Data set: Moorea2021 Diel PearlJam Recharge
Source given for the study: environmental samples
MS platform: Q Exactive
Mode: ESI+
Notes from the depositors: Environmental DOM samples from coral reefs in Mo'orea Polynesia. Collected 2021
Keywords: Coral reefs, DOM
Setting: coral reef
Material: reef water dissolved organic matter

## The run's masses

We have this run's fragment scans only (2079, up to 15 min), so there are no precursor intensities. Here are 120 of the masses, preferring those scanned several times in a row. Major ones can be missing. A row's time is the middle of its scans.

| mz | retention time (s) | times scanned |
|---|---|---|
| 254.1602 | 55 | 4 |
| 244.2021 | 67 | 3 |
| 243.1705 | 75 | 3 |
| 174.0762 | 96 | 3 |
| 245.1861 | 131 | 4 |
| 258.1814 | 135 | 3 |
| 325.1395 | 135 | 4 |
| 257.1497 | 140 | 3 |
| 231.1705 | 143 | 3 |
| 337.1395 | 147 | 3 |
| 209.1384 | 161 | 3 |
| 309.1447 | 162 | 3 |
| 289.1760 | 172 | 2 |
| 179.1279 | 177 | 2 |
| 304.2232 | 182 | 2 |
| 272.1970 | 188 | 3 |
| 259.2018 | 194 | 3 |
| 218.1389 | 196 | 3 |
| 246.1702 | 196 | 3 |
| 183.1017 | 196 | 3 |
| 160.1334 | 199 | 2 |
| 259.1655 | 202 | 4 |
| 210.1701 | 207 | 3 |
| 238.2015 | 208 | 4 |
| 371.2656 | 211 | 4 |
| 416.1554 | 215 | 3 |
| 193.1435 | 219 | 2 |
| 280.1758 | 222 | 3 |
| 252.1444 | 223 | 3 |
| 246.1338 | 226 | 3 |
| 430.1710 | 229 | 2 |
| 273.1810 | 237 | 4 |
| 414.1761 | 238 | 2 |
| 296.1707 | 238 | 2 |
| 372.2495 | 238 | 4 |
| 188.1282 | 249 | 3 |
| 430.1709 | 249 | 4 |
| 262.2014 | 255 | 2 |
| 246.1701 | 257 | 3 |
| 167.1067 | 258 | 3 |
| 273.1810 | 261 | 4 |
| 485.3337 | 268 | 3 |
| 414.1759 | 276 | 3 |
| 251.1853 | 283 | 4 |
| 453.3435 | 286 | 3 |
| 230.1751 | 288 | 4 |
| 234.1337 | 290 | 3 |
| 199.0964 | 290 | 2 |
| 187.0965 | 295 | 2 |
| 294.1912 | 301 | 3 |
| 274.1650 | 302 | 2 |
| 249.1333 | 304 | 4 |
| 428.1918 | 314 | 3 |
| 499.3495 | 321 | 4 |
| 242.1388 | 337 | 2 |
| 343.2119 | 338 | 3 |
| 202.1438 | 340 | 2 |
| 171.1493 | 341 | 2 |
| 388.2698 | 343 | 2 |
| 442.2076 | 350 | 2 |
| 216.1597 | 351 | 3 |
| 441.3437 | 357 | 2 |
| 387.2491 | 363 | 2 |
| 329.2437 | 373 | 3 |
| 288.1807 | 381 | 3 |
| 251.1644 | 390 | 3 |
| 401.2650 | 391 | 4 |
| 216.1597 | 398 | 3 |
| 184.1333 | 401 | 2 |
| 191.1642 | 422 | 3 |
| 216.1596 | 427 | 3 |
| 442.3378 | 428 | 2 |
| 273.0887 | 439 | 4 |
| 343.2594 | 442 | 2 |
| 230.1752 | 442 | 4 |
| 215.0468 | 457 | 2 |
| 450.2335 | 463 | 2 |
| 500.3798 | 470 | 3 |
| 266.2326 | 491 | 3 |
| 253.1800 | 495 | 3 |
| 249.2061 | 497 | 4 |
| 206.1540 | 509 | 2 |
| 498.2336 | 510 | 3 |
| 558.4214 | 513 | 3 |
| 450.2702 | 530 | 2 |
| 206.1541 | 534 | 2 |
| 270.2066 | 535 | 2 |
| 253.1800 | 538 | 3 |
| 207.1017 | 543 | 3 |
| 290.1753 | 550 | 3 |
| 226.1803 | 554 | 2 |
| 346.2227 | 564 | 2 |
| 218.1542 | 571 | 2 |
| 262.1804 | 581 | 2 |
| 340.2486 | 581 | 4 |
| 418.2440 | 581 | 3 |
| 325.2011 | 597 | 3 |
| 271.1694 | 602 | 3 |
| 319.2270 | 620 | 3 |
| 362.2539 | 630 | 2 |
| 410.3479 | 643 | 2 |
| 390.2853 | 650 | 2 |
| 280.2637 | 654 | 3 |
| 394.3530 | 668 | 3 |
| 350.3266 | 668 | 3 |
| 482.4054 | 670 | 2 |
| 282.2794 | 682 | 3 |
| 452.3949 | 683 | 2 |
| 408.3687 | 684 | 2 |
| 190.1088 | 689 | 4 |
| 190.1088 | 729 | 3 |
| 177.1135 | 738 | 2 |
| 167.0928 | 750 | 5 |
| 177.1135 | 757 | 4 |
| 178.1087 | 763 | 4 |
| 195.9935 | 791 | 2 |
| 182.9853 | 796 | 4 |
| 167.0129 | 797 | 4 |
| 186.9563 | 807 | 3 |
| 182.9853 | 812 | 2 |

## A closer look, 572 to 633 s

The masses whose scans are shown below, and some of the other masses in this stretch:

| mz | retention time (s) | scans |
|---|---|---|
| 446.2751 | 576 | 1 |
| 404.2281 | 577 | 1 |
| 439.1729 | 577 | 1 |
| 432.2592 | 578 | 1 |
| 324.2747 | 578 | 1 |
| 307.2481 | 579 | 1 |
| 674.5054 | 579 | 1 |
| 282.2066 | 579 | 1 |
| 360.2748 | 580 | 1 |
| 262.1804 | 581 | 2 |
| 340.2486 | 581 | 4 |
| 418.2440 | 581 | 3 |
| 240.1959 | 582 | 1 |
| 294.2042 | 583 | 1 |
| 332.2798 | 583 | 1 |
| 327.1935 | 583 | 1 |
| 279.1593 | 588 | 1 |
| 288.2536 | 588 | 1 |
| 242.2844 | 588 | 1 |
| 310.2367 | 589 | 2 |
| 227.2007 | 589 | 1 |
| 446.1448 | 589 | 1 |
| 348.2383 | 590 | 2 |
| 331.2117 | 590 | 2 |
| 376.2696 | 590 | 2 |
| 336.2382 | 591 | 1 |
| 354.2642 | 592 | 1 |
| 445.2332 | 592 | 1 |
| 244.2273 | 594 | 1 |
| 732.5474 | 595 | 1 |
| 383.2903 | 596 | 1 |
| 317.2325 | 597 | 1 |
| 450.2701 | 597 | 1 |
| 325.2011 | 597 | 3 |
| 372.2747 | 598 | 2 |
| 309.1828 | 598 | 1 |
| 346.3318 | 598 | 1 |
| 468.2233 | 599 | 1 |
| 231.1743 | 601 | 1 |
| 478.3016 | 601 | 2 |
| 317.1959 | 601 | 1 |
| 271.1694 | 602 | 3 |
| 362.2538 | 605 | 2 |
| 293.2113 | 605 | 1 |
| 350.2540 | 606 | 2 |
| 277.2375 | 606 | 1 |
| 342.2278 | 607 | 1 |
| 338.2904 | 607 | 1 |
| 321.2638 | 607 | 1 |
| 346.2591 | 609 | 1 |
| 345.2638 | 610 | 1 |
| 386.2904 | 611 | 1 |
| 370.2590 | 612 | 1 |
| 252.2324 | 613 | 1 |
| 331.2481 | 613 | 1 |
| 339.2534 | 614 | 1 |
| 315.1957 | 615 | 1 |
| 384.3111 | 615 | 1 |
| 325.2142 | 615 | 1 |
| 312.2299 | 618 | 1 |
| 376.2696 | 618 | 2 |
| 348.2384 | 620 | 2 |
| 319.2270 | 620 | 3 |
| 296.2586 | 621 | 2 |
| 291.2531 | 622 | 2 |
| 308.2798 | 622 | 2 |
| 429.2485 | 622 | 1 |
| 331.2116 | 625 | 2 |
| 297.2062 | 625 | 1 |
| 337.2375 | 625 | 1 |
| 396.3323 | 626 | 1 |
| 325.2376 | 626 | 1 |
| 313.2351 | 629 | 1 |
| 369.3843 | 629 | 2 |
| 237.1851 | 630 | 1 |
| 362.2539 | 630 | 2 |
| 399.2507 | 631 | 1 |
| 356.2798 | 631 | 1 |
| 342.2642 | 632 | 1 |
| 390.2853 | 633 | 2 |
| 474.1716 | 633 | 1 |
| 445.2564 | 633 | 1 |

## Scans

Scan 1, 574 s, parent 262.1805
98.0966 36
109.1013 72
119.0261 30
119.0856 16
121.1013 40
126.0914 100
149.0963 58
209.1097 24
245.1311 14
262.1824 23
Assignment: Ion C16H24NO2+, likely [M+H]+ of C16H23NO2; structure open.
Peak formulas, by exact mass: m/z 98.0966 C6H12N+; m/z 109.1013 C8H13+; m/z 119.0856 C9H11+; m/z 121.1013 C9H13+; m/z 126.0914 C7H12NO+; m/z 149.0963 C10H13O+; m/z 262.1824 precursor

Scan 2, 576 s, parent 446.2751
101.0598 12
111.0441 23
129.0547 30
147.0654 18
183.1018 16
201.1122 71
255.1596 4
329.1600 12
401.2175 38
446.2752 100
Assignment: Tentative composition C22H40NO8+.
Peak formulas, by exact mass: m/z 101.0598 C5H9O2+; m/z 111.0441 C6H7O2+; m/z 129.0547 C6H9O3+; m/z 147.0654 C6H11O4+; m/z 183.1018 C10H15O3+; m/z 201.1122 C10H17O4+; m/z 255.1596 C14H23O4+; m/z 329.1600 C16H25O7+; m/z 401.2175 C20H33O8+ (C2H7N lost); m/z 446.2752 precursor

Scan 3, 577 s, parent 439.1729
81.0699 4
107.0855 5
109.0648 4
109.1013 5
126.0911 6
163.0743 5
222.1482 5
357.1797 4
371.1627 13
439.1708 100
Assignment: Ion formula C20H32KO8+; adduct and structure open. Another ion of the same compound would help confirm this.

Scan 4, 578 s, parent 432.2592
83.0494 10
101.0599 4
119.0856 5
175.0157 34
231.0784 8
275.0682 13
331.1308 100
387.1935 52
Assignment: Tentative composition C21H38NO8+. The call may need more than this one scan. Much of the strong signal is not assigned to this ion.

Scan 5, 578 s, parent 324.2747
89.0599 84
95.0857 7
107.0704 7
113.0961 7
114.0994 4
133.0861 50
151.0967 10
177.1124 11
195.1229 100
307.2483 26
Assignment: [M+NH4]+ of C16H34O5, probably CCCCCCCCOCCOCCOCCOCCO. Class: Organooxygen compounds.
Peak formulas, by exact mass: m/z 89.0599 C4H9O2+ (*CCOCCO); m/z 95.0857 C7H11+; m/z 107.0704 C4H11O3+ (*OCCOCCO); m/z 113.0961 C7H13O+; m/z 133.0861 C6H13O3+ (*CCOCCOCCO); m/z 151.0967 C6H15O4+ (*OCCOCCOCCO); m/z 177.1124 C8H17O4+ (*CCOCCOCCOCCO); m/z 195.1229 C8H19O5+ (*OCCOCCOCCOCCO); m/z 307.2483 C16H35O5+ (NH3 lost)
Structure candidates for C16H34O5 [M+NH4]+, most likely first: CCCCCCCCOCCOCCOCCOCCO: 0.72; other: 0.28

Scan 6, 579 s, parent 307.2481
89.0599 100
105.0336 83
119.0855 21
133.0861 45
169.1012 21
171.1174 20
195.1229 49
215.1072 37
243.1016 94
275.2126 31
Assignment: Elutes with scan 5, and the two masses fit one molecule, C16H34O5, as [M+NH4]+ there and [M+H]+ here. That would make the ion C16H35O5+.

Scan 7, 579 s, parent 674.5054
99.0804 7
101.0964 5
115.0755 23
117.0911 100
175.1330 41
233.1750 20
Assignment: [M+NH4]+ of C33H68O12, probably PPG (11), CC(O)COC(C)COC(C)COC(C)COC(C)COC(C)COC(C)COC(C)COC(C)COC(C)COC(C)CO. Class: Organooxygen compounds.
Peak formulas, by exact mass: m/z 99.0804 C6H11O+; m/z 101.0964 C6H13O+; m/z 115.0755 C6H11O2+; m/z 117.0911 C6H13O2+; m/z 175.1330 C9H19O3+; m/z 233.1750 C12H25O4+
Structure candidates for C33H68O12 [M+NH4]+, most likely first: PPG (11), CC(O)COC(C)COC(C)COC(C)COC(C)COC(C)COC(C)COC(C)COC(C)COC(C)COC(C)CO: 0.71; other: 0.29

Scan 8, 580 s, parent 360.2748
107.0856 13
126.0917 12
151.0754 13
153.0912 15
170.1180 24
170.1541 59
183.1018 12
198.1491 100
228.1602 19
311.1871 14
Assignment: Tentative composition C19H38NO5+. This scan alone may not settle the call.
Peak formulas, by exact mass: m/z 107.0856 C8H11+; m/z 126.0917 C7H12NO+; m/z 151.0754 C9H11O2+; m/z 153.0912 C9H13O2+; m/z 170.1180 C9H16NO2+; m/z 170.1541 C10H20NO+; m/z 183.1018 C10H15O3+; m/z 198.1491 C11H20NO2+; m/z 228.1602 C12H22NO3+

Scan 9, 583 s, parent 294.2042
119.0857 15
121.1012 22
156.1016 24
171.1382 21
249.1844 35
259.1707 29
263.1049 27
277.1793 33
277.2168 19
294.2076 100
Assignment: Small ions: 171.1382 C10H19O2+, 156.1016 C8H14NO2+.

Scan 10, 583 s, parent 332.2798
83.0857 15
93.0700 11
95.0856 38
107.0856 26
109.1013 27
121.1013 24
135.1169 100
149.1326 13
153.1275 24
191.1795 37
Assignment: Ion C18H38NO4+, likely [M+NH4]+ of C18H34O4; structure open.
Peak formulas, by exact mass: m/z 83.0857 C6H11+; m/z 93.0700 C7H9+; m/z 95.0856 C7H11+; m/z 107.0856 C8H11+; m/z 109.1013 C8H13+; m/z 121.1013 C9H13+; m/z 135.1169 C10H15+; m/z 149.1326 C11H17+; m/z 153.1275 C10H17O+
Structure candidates for C18H34O4 [M+NH4]+, most likely first: CC(C)CC(C)(C#CC(C)(CC(C)C)OCCO)OCCO: 0.29; other: 0.71

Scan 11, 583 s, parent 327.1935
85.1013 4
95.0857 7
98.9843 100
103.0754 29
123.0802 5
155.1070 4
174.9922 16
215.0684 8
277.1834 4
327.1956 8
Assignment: Tentative composition C14H32O6P+.
Peak formulas, by exact mass: m/z 85.1013 C6H13+; m/z 95.0857 C7H11+; m/z 98.9843 H4O4P+; m/z 103.0754 C5H11O2+; m/z 123.0802 C8H11O+; m/z 155.1070 C9H15O2+; m/z 215.0684 C6H16O6P+; m/z 327.1956 precursor

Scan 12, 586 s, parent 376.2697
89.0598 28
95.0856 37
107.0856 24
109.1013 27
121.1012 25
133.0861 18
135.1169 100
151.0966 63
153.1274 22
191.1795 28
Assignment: Ion C19H38NO6+, likely [M+NH4]+ of C19H34O6; structure open.
Peak formulas, by exact mass: m/z 89.0598 C4H9O2+; m/z 95.0856 C7H11+; m/z 107.0856 C8H11+; m/z 109.1013 C8H13+; m/z 121.1012 C9H13+; m/z 133.0861 C6H13O3+; m/z 135.1169 C10H15+; m/z 151.0966 C6H15O4+; m/z 153.1274 C10H17O+; m/z 191.1795 C14H23+

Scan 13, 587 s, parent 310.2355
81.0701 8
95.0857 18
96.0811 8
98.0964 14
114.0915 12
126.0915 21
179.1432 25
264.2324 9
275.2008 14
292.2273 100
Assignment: Ion formula C16H33NNaO3+; adduct and structure open. Another ion of the same compound would help confirm this.

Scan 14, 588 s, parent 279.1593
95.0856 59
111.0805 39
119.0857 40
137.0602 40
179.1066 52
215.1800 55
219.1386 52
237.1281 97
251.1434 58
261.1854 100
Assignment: Ion C16H23O4+, likely [M+H]+ of C16H22O4; structure open.
Peak formulas, by exact mass: m/z 95.0856 C7H11+; m/z 111.0805 C7H11O+; m/z 119.0857 C9H11+; m/z 137.0602 C8H9O2+; m/z 179.1066 C11H15O2+; m/z 219.1386 C14H19O2+ (C2H4O2 lost)

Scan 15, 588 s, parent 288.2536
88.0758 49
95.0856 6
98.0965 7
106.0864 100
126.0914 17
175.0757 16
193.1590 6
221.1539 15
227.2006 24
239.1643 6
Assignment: Level 3: C16H33NO3 | [M+H]+ | Lauryl diethanolamide or isomer | CCCCCCCCCCCC(=O)N(CCO)CCO Branching and double-bond position are not determined by this spectrum.
Peak formulas, by exact mass: m/z 88.0758 C4H10NO+; m/z 95.0856 C7H11+; m/z 106.0864 C4H12NO2+; m/z 227.2006 C14H27O2+ (C2H7NO lost)

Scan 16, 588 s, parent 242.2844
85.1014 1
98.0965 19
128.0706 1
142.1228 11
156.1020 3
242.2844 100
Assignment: Ion formula C16H36N+; adduct and structure open.

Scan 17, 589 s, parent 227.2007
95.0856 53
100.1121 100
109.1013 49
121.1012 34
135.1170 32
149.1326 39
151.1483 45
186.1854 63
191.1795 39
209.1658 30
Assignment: Ion C14H27O2+, likely [M+H]+ of C14H26O2; structure open.
Peak formulas, by exact mass: m/z 95.0856 C7H11+; m/z 109.1013 C8H13+; m/z 121.1012 C9H13+; m/z 149.1326 C11H17+; m/z 151.1483 C11H19+ (C3H8O2 lost); m/z 191.1795 C14H23+ (2 H2O lost)

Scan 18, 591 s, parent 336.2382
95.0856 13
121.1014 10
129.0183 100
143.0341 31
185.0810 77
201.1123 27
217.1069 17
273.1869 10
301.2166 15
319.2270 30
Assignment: Ion formula C16H34NO6+; adduct and structure open. This scan alone may not settle the call. Much of the strong signal is not assigned to this ion.

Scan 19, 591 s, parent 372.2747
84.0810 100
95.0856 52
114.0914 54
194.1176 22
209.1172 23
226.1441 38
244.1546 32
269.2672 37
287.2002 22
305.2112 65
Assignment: Tentative composition C20H38NO5+.
Peak formulas, by exact mass: m/z 84.0810 C5H10N+; m/z 95.0856 C7H11+; m/z 114.0914 C6H12NO+; m/z 194.1176 C11H16NO2+; m/z 226.1441 C12H20NO3+; m/z 244.1546 C12H22NO4+; m/z 287.2002 C19H27O2+; m/z 305.2112 C19H29O3+

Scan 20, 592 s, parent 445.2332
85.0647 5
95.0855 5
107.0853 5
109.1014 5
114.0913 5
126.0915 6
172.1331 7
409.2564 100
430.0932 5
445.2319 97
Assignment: Losses from the precursor: HCl to 409.2564. Small ions: 172.1331 C9H18NO2+, 126.0915 C7H12NO+, 95.0855 C7H11+.

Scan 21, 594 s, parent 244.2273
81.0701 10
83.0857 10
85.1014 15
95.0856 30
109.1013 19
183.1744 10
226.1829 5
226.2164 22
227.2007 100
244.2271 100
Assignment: [M+H]+ of C14H29NO2; a weak lead is N-lauroylethanolamine, CCCCCCCCCCCC(=O)NCCO or something close to it. Class: Organonitrogen compounds.
Peak formulas, by exact mass: m/z 81.0701 C6H9+; m/z 83.0857 C6H11+; m/z 85.1014 C6H13+; m/z 95.0856 C7H11+; m/z 109.1013 C8H13+; m/z 183.1744 C12H23O+ (C2H7NO lost); m/z 226.2164 C14H28NO+ (H2O lost); m/z 227.2007 C14H27O2+ (NH3 lost); m/z 244.2271 precursor

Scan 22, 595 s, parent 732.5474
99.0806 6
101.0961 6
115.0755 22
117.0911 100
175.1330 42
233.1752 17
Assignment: [M+NH4]+ of C36H74O13, probably PPG (12), CC(O)COC(C)COC(C)COC(C)COC(C)COC(C)COC(C)COC(C)COC(C)COC(C)COC(C)COC(C)CO. Class: Organooxygen compounds.
Peak formulas, by exact mass: m/z 99.0806 C6H11O+; m/z 101.0961 C6H13O+; m/z 115.0755 C6H11O2+; m/z 117.0911 C6H13O2+; m/z 175.1330 C9H19O3+; m/z 233.1752 C12H25O4+
Structure candidates for C36H74O13 [M+NH4]+, most likely first: PPG (12), CC(O)COC(C)COC(C)COC(C)COC(C)COC(C)COC(C)COC(C)COC(C)COC(C)COC(C)COC(C)CO: 0.89; other: 0.11

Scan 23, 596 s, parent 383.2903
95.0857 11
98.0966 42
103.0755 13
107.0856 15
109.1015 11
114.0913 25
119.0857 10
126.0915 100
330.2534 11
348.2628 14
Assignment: Tentative formulas, best first: C21H39N2O4+, score 0.61. Top candidate: [M+H]+ of C21H38N2O4. If C21H39N2O4+: assigned ions: 126.0915 C7H12NO+, 119.0857 C9H11+, 114.0913 C6H12NO+, 109.1015 C8H13+, 107.0856 C8H11+, 103.0755 C5H11O2+, 98.0966 C6H12N+, 95.0857 C7H11+.

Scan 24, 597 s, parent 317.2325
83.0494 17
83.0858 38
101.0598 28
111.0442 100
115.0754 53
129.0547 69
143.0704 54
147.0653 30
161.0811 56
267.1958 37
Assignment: [M+H]+ of C17H32O5; a weak lead is 7-(10-hydroxydecoxy)-7-oxoheptanoic acid, O=C(O)CCCCCC(=O)OCCCCCCCCCCO or something close to it.
Peak formulas, by exact mass: m/z 83.0494 C5H7O+; m/z 83.0858 C6H11+; m/z 101.0598 C5H9O2+; m/z 111.0442 C6H7O2+; m/z 115.0754 C6H11O2+; m/z 129.0547 C6H9O3+; m/z 143.0704 C7H11O3+; m/z 147.0653 C6H11O4+; m/z 161.0811 C7H13O4+; m/z 267.1958 C16H27O3+
Structure candidates for C17H32O5 [M+H]+, most likely first: 7-(10-hydroxydecoxy)-7-oxoheptanoic acid, O=C(O)CCCCCC(=O)OCCCCCCCCCCO: 0.21; other: 0.79

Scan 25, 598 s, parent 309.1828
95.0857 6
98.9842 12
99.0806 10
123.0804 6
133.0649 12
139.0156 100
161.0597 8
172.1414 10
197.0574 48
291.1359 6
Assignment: Tentative composition C14H30O5P+.
Peak formulas, by exact mass: m/z 95.0857 C7H11+; m/z 98.9842 H4O4P+; m/z 99.0806 C6H11O+; m/z 123.0804 C8H11O+; m/z 133.0649 C9H9O+; m/z 139.0156 C3H8O4P+; m/z 197.0574 C6H14O5P+

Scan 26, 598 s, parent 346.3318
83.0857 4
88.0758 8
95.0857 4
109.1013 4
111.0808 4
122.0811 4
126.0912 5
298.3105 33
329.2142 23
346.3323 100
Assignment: Tentative composition C20H44NO3+.
Peak formulas, by exact mass: m/z 83.0857 C6H11+; m/z 88.0758 C4H10NO+; m/z 95.0857 C7H11+; m/z 109.1013 C8H13+; m/z 111.0808 C7H11O+; m/z 122.0811 C4H12NO3+; m/z 126.0912 C7H12NO+; m/z 298.3105 C19H40NO+ (CH4O2 lost); m/z 346.3323 precursor

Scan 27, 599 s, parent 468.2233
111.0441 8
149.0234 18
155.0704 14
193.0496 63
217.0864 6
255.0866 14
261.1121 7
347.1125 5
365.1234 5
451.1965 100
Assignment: Ion C23H34NO9+, likely [M+NH4]+ of C23H30O9; structure open. Class: Carboxylic acids and derivatives.
Peak formulas, by exact mass: m/z 111.0441 C6H7O2+; m/z 149.0234 C8H5O3+; m/z 155.0704 C8H11O3+; m/z 193.0496 C10H9O4+; m/z 217.0864 C13H13O3+; m/z 255.0866 C12H15O6+; m/z 261.1121 C15H17O4+; m/z 365.1234 C18H21O8+; m/z 451.1965 C23H31O9+ (NH3 lost)

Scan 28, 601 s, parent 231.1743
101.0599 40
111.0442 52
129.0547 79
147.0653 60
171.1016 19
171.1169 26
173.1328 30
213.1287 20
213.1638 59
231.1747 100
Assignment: Tentative composition C16H23O+.

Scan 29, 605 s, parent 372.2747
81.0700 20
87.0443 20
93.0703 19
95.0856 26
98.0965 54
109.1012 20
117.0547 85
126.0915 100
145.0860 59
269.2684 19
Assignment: Tentative composition C20H38NO5+.
Peak formulas, by exact mass: m/z 81.0700 C6H9+; m/z 87.0443 C4H7O2+; m/z 93.0703 C7H9+; m/z 95.0856 C7H11+; m/z 98.0965 C6H12N+; m/z 109.1012 C8H13+; m/z 117.0547 C5H9O3+; m/z 126.0915 C7H12NO+; m/z 145.0860 C7H13O3+

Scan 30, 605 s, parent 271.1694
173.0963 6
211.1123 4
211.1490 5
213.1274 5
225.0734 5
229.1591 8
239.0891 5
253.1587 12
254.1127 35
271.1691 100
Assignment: Ion formula C18H23O2+; adduct and structure open.
Peak formulas, by exact mass: m/z 173.0963 C12H13O+ (C6H10O lost); m/z 211.1123 C15H15O+ (C3H8O lost); m/z 211.1490 C16H19+ (C2H4O2 lost); m/z 213.1274 C15H17O+ (C3H6O lost); m/z 229.1591 C16H21O+ (C2H2O lost); m/z 253.1587 C18H21O+ (H2O lost); m/z 271.1691 precursor

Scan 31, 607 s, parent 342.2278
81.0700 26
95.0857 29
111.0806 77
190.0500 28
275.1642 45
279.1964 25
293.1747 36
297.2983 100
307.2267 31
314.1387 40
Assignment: Ion formula C18H32NO5+; adduct and structure open.
Peak formulas, by exact mass: m/z 81.0700 C6H9+; m/z 95.0857 C7H11+; m/z 111.0806 C7H11O+; m/z 275.1642 C17H23O3+; m/z 279.1964 C17H27O3+ (CH5NO2 lost); m/z 293.1747 C17H25O4+

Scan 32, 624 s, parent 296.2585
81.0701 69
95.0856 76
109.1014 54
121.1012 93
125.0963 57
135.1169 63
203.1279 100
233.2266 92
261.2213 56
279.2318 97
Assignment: Ion formula C18H34NO2+; adduct and structure open.
Peak formulas, by exact mass: m/z 81.0701 C6H9+; m/z 95.0856 C7H11+; m/z 109.1014 C8H13+; m/z 121.1012 C9H13+; m/z 125.0963 C8H13O+; m/z 135.1169 C10H15+; m/z 233.2266 C17H29+ (CH5NO2 lost); m/z 261.2213 C18H29O+ (H2O + NH3 lost); m/z 279.2318 C18H31O2+ (NH3 lost)

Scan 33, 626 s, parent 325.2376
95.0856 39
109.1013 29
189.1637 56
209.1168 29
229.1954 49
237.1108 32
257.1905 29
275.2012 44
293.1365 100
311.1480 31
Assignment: Ion C19H33O4+, likely [M+H]+ of C19H32O4; structure open.
Peak formulas, by exact mass: m/z 95.0856 C7H11+; m/z 109.1013 C8H13+; m/z 189.1637 C14H21+; m/z 209.1168 C12H17O3+; m/z 229.1954 C17H25+; m/z 257.1905 C18H25O+; m/z 275.2012 C18H27O2+

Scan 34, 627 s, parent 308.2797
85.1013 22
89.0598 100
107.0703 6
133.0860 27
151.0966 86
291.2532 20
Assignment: [M+NH4]+ of C16H34O4; a weak lead is 2-[2-(2-decoxyethoxy)ethoxy]ethanol, CCCCCCCCCCOCCOCCOCCO or something close to it. Class: Organooxygen compounds.
Peak formulas, by exact mass: m/z 85.1013 C6H13+; m/z 107.0703 C4H11O3+; m/z 151.0966 C6H15O4+; m/z 291.2532 C16H35O4+ (NH3 lost)

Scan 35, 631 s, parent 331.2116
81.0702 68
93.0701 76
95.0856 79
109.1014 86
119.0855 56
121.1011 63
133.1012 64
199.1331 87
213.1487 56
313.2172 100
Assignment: Ion C17H31O6+, likely [M+H]+ of C17H30O6; structure open. Class: Fatty Acyls. This scan alone may not settle the call.
Peak formulas, by exact mass: m/z 81.0702 C6H9+; m/z 93.0701 C7H9+; m/z 95.0856 C7H11+; m/z 109.1014 C8H13+; m/z 119.0855 C9H11+; m/z 121.1011 C9H13+; m/z 133.1012 C10H13+; m/z 199.1331 C11H19O3+; m/z 213.1487 C12H21O3+

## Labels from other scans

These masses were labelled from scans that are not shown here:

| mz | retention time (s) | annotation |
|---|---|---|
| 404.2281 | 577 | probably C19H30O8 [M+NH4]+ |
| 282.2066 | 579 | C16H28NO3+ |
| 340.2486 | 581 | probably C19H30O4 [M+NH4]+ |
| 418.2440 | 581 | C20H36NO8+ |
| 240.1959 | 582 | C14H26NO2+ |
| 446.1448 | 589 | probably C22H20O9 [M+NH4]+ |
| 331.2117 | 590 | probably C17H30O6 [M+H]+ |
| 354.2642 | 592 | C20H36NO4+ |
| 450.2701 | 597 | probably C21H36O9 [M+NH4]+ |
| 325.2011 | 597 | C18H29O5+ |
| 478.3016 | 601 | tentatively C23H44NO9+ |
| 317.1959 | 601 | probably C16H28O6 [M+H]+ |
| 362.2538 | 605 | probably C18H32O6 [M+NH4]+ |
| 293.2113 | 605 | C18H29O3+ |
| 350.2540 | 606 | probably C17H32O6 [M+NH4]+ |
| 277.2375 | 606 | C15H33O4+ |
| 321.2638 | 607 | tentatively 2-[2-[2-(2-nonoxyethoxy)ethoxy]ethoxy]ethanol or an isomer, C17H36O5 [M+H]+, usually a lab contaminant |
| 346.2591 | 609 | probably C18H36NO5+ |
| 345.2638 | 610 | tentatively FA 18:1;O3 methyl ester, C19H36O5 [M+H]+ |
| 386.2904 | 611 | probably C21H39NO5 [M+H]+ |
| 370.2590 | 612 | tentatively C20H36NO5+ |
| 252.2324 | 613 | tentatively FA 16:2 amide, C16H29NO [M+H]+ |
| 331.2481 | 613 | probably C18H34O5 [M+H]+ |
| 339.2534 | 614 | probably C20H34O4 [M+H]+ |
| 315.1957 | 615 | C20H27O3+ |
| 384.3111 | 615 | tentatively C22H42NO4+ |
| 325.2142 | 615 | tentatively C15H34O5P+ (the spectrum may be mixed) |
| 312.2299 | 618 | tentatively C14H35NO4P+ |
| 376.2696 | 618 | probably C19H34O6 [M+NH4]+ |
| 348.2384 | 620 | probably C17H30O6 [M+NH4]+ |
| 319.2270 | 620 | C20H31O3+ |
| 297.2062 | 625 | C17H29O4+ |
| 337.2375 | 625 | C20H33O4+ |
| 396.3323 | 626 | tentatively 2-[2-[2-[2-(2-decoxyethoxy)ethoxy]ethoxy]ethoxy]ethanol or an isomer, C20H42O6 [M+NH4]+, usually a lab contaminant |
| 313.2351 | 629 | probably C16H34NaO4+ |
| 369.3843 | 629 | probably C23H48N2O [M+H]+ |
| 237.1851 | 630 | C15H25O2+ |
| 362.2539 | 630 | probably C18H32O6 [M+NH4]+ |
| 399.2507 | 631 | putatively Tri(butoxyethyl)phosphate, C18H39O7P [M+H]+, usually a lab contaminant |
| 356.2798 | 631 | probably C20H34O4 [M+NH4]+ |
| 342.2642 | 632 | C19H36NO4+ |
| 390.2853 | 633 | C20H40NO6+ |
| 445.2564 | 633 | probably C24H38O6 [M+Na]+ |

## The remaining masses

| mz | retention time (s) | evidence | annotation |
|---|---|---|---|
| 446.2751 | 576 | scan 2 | tentatively C22H40NO8+ |
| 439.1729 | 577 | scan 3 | probably C20H32KO8+ |
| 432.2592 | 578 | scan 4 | tentatively C21H38NO8+ (the spectrum may be mixed) |
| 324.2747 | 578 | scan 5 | likely CCCCCCCCOCCOCCOCCOCCO, C16H34O5 [M+NH4]+, usually a lab contaminant |
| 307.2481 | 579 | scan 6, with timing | probably [M+H]+ of the molecule that gives 324.2747 (likely CCCCCCCCOCCOCCOCCOCCO), usually a lab contaminant |
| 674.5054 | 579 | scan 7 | likely PPG (11), C33H68O12 [M+NH4]+, usually a lab contaminant |
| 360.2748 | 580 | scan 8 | tentatively C19H38NO5+ |
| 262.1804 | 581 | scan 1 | probably C16H23NO2 [M+H]+ |
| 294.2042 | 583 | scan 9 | not assigned |
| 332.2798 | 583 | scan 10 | probably C18H34O4 [M+NH4]+ |
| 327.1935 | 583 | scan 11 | tentatively C14H32O6P+ |
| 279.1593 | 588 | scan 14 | probably C16H22O4 [M+H]+ |
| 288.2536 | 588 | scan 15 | tentatively Lauryl diethanolamide or an isomer, C16H33NO3 [M+H]+, usually a lab contaminant |
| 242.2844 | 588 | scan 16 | probably C16H36N+ |
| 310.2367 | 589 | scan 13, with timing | probably [M+Na]+ of the molecule that gives 288.2536 (tentatively Lauryl diethanolamide or an isomer), usually a lab contaminant |
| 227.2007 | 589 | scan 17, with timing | probably [M+H-NH3]+ of the molecule that gives 244.2273 (tentatively N-lauroylethanolamine or an isomer) |
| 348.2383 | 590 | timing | probably [M+NH4]+ of the molecule that gives 331.2117 (C17H30O6) |
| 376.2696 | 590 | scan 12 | probably C19H34O6 [M+NH4]+ |
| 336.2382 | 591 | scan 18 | probably C16H34NO6+ (the spectrum may be mixed) |
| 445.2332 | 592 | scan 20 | not assigned |
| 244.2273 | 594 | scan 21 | tentatively N-lauroylethanolamine or an isomer, C14H29NO2 [M+H]+ |
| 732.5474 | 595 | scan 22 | likely PPG (12), C36H74O13 [M+NH4]+, usually a lab contaminant |
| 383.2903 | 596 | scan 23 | not assigned |
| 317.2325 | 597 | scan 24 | tentatively 7-(10-hydroxydecoxy)-7-oxoheptanoic acid or an isomer, C17H32O5 [M+H]+ |
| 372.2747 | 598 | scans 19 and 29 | tentatively C20H38NO5+ |
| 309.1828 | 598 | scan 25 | tentatively C14H30O5P+ |
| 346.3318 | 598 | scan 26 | tentatively C20H44NO3+ |
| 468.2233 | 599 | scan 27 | probably C23H30O9 [M+NH4]+ |
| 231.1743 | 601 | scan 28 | tentatively C16H23O+ |
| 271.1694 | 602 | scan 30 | C18H23O2+ |
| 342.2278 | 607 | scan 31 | C18H32NO5+ |
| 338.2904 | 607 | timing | probably [M+NH4]+ of the molecule that gives 321.2638 (C17H36O5), usually a lab contaminant |
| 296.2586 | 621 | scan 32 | C18H34NO2+ |
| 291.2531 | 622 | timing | probably [M+H]+ of the molecule that gives 308.2798 (tentatively 2-[2-(2-decoxyethoxy)ethoxy]ethanol or an isomer), usually a lab contaminant |
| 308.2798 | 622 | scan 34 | tentatively 2-[2-(2-decoxyethoxy)ethoxy]ethanol or an isomer, C16H34O4 [M+NH4]+, usually a lab contaminant |
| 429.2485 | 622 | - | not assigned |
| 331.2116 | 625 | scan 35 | probably C17H30O6 [M+H]+ |
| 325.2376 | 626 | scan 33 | probably C19H32O4 [M+H]+ |
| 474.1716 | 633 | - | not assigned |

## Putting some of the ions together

- At 578 s, 2 masses probably come from one molecule, likely CCCCCCCCOCCOCCOCCOCCO (C16H34O5), usually a lab contaminant: 324.2747 [M+NH4]+ and 307.2481 [M+H]+.
- At 588 s, 2 masses probably come from one molecule, tentatively Lauryl diethanolamide or an isomer (C16H33NO3), usually a lab contaminant: 288.2536 [M+H]+ and 310.2367 [M+Na]+.
- At 590 s, 2 masses probably come from one molecule, C17H30O6: 331.2117 [M+H]+ and 348.2383 [M+NH4]+.
- At 594 s, 2 masses probably come from one molecule, tentatively N-lauroylethanolamine or an isomer (C14H29NO2): 244.2273 [M+H]+ and 227.2007 [M+H-NH3]+.
- At 607 s, 2 masses probably come from one molecule, tentatively 2-[2-[2-(2-nonoxyethoxy)ethoxy]ethoxy]ethanol or an isomer (C17H36O5), usually a lab contaminant: 321.2638 [M+H]+ and 338.2904 [M+NH4]+.
- At 622 s, 2 masses probably come from one molecule, tentatively 2-[2-(2-decoxyethoxy)ethoxy]ethanol or an isomer (C16H34O4), usually a lab contaminant: 308.2798 [M+NH4]+ and 291.2531 [M+H]+.